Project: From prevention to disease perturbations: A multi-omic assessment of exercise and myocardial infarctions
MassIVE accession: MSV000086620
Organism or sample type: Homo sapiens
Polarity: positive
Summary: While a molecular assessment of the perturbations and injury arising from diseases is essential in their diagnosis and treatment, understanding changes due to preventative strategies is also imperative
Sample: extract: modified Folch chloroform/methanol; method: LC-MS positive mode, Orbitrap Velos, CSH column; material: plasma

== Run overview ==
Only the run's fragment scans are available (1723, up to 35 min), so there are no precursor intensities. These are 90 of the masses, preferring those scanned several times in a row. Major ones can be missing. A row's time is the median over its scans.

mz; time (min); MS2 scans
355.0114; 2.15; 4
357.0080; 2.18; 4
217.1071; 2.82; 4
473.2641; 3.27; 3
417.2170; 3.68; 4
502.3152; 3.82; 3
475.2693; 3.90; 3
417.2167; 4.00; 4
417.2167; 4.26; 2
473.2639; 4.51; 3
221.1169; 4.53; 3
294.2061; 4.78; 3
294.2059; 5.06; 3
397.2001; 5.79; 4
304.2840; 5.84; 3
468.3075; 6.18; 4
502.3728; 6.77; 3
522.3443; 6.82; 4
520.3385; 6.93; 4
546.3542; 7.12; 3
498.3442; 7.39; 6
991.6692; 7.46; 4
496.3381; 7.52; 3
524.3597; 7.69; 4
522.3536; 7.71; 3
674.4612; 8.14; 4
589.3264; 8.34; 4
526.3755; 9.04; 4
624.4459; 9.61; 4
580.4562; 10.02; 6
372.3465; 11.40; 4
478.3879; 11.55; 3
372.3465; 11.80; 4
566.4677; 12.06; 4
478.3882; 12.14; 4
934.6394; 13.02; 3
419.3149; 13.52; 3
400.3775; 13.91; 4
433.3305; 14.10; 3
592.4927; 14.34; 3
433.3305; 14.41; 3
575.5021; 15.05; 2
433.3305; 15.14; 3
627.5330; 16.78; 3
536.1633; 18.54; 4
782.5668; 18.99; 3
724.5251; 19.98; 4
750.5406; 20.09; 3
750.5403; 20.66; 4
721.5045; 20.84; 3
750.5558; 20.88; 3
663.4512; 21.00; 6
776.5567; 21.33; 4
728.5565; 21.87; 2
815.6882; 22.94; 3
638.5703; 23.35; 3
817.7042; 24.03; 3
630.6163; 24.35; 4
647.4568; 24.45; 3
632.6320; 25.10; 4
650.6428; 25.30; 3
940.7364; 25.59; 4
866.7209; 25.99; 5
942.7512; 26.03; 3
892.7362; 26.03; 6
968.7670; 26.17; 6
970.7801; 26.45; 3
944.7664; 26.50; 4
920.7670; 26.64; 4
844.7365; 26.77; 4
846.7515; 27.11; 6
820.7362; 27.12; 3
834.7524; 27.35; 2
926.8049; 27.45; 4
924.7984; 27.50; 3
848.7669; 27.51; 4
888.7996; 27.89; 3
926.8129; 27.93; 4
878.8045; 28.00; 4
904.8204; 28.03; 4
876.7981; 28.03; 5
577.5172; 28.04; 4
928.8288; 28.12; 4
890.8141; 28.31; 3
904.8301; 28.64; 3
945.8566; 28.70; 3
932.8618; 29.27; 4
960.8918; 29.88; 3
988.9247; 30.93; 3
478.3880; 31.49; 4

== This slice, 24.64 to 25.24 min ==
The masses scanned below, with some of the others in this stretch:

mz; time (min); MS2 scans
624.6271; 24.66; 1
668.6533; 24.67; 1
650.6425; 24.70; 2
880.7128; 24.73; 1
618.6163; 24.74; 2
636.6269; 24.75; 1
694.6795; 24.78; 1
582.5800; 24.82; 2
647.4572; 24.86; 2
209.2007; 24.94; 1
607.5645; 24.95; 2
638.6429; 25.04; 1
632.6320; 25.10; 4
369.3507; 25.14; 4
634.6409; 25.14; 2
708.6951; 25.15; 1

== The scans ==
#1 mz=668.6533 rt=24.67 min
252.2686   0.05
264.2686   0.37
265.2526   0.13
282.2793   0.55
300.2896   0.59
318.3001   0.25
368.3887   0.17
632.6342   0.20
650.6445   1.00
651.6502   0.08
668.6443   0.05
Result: Likely the lipid Cer 42:0;O3 (C42H85NO4, [M+H]+). Confidence 0.72.
Peaks:
650.6445: C42H84NO3+ (H2O lost)
632.6342: C42H82NO2+ (2 H2O lost)
368.3887: C24H50NO+
318.3001: C18H40NO3+
300.2896: C18H38NO2+
282.2793: C18H36NO+
265.2526: C18H33O+
264.2686: C18H34N+
252.2686: C17H34N+

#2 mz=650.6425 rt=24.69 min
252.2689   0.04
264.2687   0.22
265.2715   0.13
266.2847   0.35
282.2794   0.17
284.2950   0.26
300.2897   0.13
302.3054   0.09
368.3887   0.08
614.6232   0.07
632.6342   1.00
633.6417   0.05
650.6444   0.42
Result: Appears at about the same time as scan 1, and together they fit one molecule, C42H85NO4, as [M+H]+ there and [M+H-H2O]+ here. The ion is then C42H84NO3+.
Peaks:
650.6444: C42H84NO3+ precursor
632.6342: C42H82NO2+ (H2O lost)
614.6232: C42H80NO+ (2 H2O lost)
368.3887: C24H50NO+
302.3054: C18H40NO2+
300.2897: C18H38NO2+
284.2950: C18H38NO+
282.2794: C18H36NO+
266.2847: C18H36N+
264.2687: C18H34N+
252.2689: C17H34N+

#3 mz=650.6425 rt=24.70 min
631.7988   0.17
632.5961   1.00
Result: Appears at about the same time as scan 1, and together they fit one molecule, C42H85NO4, as [M+H]+ there and [M+H-H2O]+ here. The ion is then C42H84NO3+.

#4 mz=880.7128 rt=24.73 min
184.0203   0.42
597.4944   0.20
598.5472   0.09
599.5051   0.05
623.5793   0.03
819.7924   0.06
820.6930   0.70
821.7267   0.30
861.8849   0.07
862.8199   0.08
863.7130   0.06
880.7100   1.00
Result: Tentative composition C52H99NO7P+. A better scan would help confirm this.

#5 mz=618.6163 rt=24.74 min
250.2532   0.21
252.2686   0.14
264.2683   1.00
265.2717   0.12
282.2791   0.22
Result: ceramide; Cer 18:1;O2/23:0; C41H81NO3; [M+H-H2O]+.
Peaks:
282.2791: C18H36NO+
264.2683: C18H34N+
252.2686: C17H34N+
250.2532: C17H32N+

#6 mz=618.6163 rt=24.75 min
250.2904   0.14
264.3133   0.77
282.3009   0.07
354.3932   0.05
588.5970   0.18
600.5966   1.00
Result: Ion formula C41H80NO2+; adduct and structure open. A better scan would help confirm this.

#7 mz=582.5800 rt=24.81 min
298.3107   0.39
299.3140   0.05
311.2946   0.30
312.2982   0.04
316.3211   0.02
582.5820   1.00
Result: Ion formula C37H76NO3+; adduct and structure open. Confidence 0.95.
Peaks:
582.5820: C37H76NO3+ precursor
316.3211: C19H42NO2+
311.2946: C20H39O2+
298.3107: C19H40NO+

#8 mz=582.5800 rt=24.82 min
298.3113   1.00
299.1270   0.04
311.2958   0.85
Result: Ion formula C37H76NO3+; adduct and structure open. A better scan would help confirm this. Confidence 0.93.
Peaks:
298.3113: C19H40NO+

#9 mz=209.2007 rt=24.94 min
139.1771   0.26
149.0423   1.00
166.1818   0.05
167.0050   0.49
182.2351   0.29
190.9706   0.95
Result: Ion formula C13H25N2+; adduct and structure open. A better scan would help confirm this. Some main peaks are unassigned, so the spectrum may be mixed.

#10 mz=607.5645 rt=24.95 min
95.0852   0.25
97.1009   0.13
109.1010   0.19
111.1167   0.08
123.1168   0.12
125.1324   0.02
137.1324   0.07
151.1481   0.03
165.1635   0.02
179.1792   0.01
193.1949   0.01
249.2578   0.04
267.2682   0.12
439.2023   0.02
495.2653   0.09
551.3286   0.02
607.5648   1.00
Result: Ion formula C39H75O4+; adduct and structure open. Confidence 1.00. Likely class: Glycerolipids.
Peaks:
607.5648: C39H75O4+ precursor
267.2682: C18H35O+
249.2578: C18H33+
193.1949: C14H25+
179.1792: C13H23+
165.1635: C12H21+
151.1481: C11H19+
137.1324: C10H17+
125.1324: C9H17+
123.1168: C9H15+
111.1167: C8H15+
109.1010: C8H13+
97.1009: C7H13+
95.0852: C7H11+

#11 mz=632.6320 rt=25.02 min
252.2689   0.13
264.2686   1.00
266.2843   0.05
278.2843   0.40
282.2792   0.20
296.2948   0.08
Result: ceramide; Cer 42:1;O2; C42H83NO3; [M+H-H2O]+. Only the total of carbons and double bonds is known.
Peaks:
296.2948: C19H38NO+
282.2792: C18H36NO+
278.2843: C19H36N+
266.2843: C18H36N+
264.2686: C18H34N+
252.2689: C17H34N+

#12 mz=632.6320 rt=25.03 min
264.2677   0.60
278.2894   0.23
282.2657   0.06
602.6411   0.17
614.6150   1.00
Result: [M+H-H2O]+ of Cer 18:1;O2/24:0, C42H83NO3 (rule-based lipid annotation). Double-bond positions are not determined.
Peaks:
264.2677: C18H34N+

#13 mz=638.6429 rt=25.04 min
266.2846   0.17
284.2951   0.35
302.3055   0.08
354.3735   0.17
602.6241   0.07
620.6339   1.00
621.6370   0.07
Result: Likely the lipid Cer 41:0;O2 (C41H83NO3, [M+H]+). Confidence 0.82.
Peaks:
620.6339: C41H82NO2+ (H2O lost)
602.6241: C41H80NO+ (2 H2O lost)
354.3735: C23H48NO+
302.3055: C18H40NO2+
284.2951: C18H38NO+
266.2846: C18H36N+

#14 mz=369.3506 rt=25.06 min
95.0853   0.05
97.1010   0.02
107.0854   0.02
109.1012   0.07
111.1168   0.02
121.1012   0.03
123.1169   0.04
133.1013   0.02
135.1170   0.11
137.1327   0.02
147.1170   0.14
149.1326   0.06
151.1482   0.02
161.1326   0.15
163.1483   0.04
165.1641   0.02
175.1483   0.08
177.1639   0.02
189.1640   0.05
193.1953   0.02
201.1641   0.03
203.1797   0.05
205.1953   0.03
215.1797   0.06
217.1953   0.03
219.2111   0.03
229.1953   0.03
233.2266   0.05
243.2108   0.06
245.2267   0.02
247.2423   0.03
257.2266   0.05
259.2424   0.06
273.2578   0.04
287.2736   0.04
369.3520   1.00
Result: Ion formula C27H45+; adduct and structure open. Confidence 1.00. Likely class: Steroids and steroid derivatives.
Peaks:
369.3520: C27H45+ precursor
287.2736: C21H35+ (C6H10 lost)
273.2578: C20H33+ (C7H12 lost)
259.2424: C19H31+
257.2266: C19H29+
247.2423: C18H31+
245.2267: C18H29+
243.2108: C18H27+
233.2266: C17H29+
229.1953: C17H25+
219.2111: C16H27+
217.1953: C16H25+
215.1797: C16H23+
205.1953: C15H25+
203.1797: C15H23+
201.1641: C15H21+
193.1953: C14H25+
189.1640: C14H21+
177.1639: C13H21+
175.1483: C13H19+
165.1641: C12H21+
163.1483: C12H19+
161.1326: C12H17+
151.1482: C11H19+
149.1326: C11H17+
147.1170: C11H15+
137.1327: C10H17+
135.1170: C10H15+
133.1013: C10H13+
123.1169: C9H15+
121.1012: C9H13+
111.1168: C8H15+
109.1012: C8H13+
107.0854: C8H11+
97.1010: C7H13+
95.0853: C7H11+

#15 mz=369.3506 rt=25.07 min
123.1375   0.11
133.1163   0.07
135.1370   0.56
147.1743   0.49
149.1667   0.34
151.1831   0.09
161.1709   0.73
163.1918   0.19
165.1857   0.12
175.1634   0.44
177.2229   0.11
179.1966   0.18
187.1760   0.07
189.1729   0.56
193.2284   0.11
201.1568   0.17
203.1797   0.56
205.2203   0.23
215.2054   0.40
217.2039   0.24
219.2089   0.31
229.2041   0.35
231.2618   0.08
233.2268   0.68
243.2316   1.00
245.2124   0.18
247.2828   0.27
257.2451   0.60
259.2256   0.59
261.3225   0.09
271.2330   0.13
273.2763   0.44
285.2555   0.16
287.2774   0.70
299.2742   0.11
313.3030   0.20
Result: Tentative composition C27H45+. A better scan would help confirm this. Some main peaks are unassigned, so the spectrum may be mixed.

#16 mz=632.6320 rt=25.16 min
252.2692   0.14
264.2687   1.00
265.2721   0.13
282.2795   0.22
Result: Ion formula C42H82NO2+; adduct and structure open. Confidence 1.00. Likely class: Sphingolipids.
Peaks:
282.2795: C18H36NO+
264.2687: C18H34N+
252.2692: C17H34N+

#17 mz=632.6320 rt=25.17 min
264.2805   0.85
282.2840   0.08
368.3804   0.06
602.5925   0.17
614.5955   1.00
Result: Tentative composition C42H82NO2+. A better scan would help confirm this.

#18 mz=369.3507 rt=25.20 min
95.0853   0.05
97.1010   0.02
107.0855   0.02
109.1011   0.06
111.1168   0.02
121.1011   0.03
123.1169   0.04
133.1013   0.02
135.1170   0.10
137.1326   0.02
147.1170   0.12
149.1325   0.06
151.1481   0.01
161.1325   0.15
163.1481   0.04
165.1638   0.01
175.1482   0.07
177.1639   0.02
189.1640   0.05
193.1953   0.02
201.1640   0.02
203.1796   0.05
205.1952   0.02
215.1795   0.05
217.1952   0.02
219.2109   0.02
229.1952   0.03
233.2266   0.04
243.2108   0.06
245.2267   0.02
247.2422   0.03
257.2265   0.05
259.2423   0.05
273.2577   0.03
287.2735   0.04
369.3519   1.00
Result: Ion formula C27H45+; adduct and structure open. Confidence 1.00. Likely class: Steroids and steroid derivatives.
Peaks:
369.3519: C27H45+ precursor
287.2735: C21H35+ (C6H10 lost)
273.2577: C20H33+ (C7H12 lost)
259.2423: C19H31+
257.2265: C19H29+
247.2422: C18H31+
245.2267: C18H29+
243.2108: C18H27+
233.2266: C17H29+
229.1952: C17H25+
219.2109: C16H27+
217.1952: C16H25+
215.1795: C16H23+
205.1952: C15H25+
203.1796: C15H23+
201.1640: C15H21+
193.1953: C14H25+
189.1640: C14H21+
177.1639: C13H21+
175.1482: C13H19+
165.1638: C12H21+
163.1481: C12H19+
161.1325: C12H17+
151.1481: C11H19+
149.1325: C11H17+
147.1170: C11H15+
137.1326: C10H17+
135.1170: C10H15+
133.1013: C10H13+
123.1169: C9H15+
121.1011: C9H13+
111.1168: C8H15+
109.1011: C8H13+
107.0855: C8H11+
97.1010: C7H13+
95.0853: C7H11+

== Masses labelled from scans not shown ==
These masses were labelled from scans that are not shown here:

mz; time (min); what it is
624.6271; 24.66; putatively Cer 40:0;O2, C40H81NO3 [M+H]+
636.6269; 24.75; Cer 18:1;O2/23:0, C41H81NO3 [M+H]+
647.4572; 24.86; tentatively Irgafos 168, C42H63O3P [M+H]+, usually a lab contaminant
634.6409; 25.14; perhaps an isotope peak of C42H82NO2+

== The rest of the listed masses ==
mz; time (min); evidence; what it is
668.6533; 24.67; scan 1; likely Cer 42:0;O3, C42H85NO4 [M+H]+
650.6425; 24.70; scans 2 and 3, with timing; probably [M+H-H2O]+ of the molecule that gives 668.6533 (likely Cer 42:0;O3)
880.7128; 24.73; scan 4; tentatively C52H99NO7P+
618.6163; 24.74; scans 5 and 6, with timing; probably [M+H-H2O]+ of the molecule that gives 636.6269 (Cer 18:1;O2/23:0)
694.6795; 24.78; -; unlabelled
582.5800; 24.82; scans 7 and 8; C37H76NO3+
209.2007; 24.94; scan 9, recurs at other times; probably C13H25N2+ (the spectrum may be mixed) (perhaps background, or a peak's tail)
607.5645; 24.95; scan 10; C39H75O4+
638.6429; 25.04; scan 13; likely Cer 41:0;O2, C41H83NO3 [M+H]+
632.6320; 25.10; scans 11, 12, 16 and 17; Cer 42:1;O2, C42H83NO3 [M+H-H2O]+
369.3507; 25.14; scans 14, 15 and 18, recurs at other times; C27H45+ (perhaps background, or a peak's tail)
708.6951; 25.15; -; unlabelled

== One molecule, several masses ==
- At 24.67 min, 2 masses probably come from one molecule, likely Cer 42:0;O3 (C42H85NO4): 668.6533 [M+H]+ and 650.6425 [M+H-H2O]+.
- At 24.75 min, 2 masses probably come from one molecule, Cer 18:1;O2/23:0 (C41H81NO3): 636.6269 [M+H]+ and 618.6163 [M+H-H2O]+.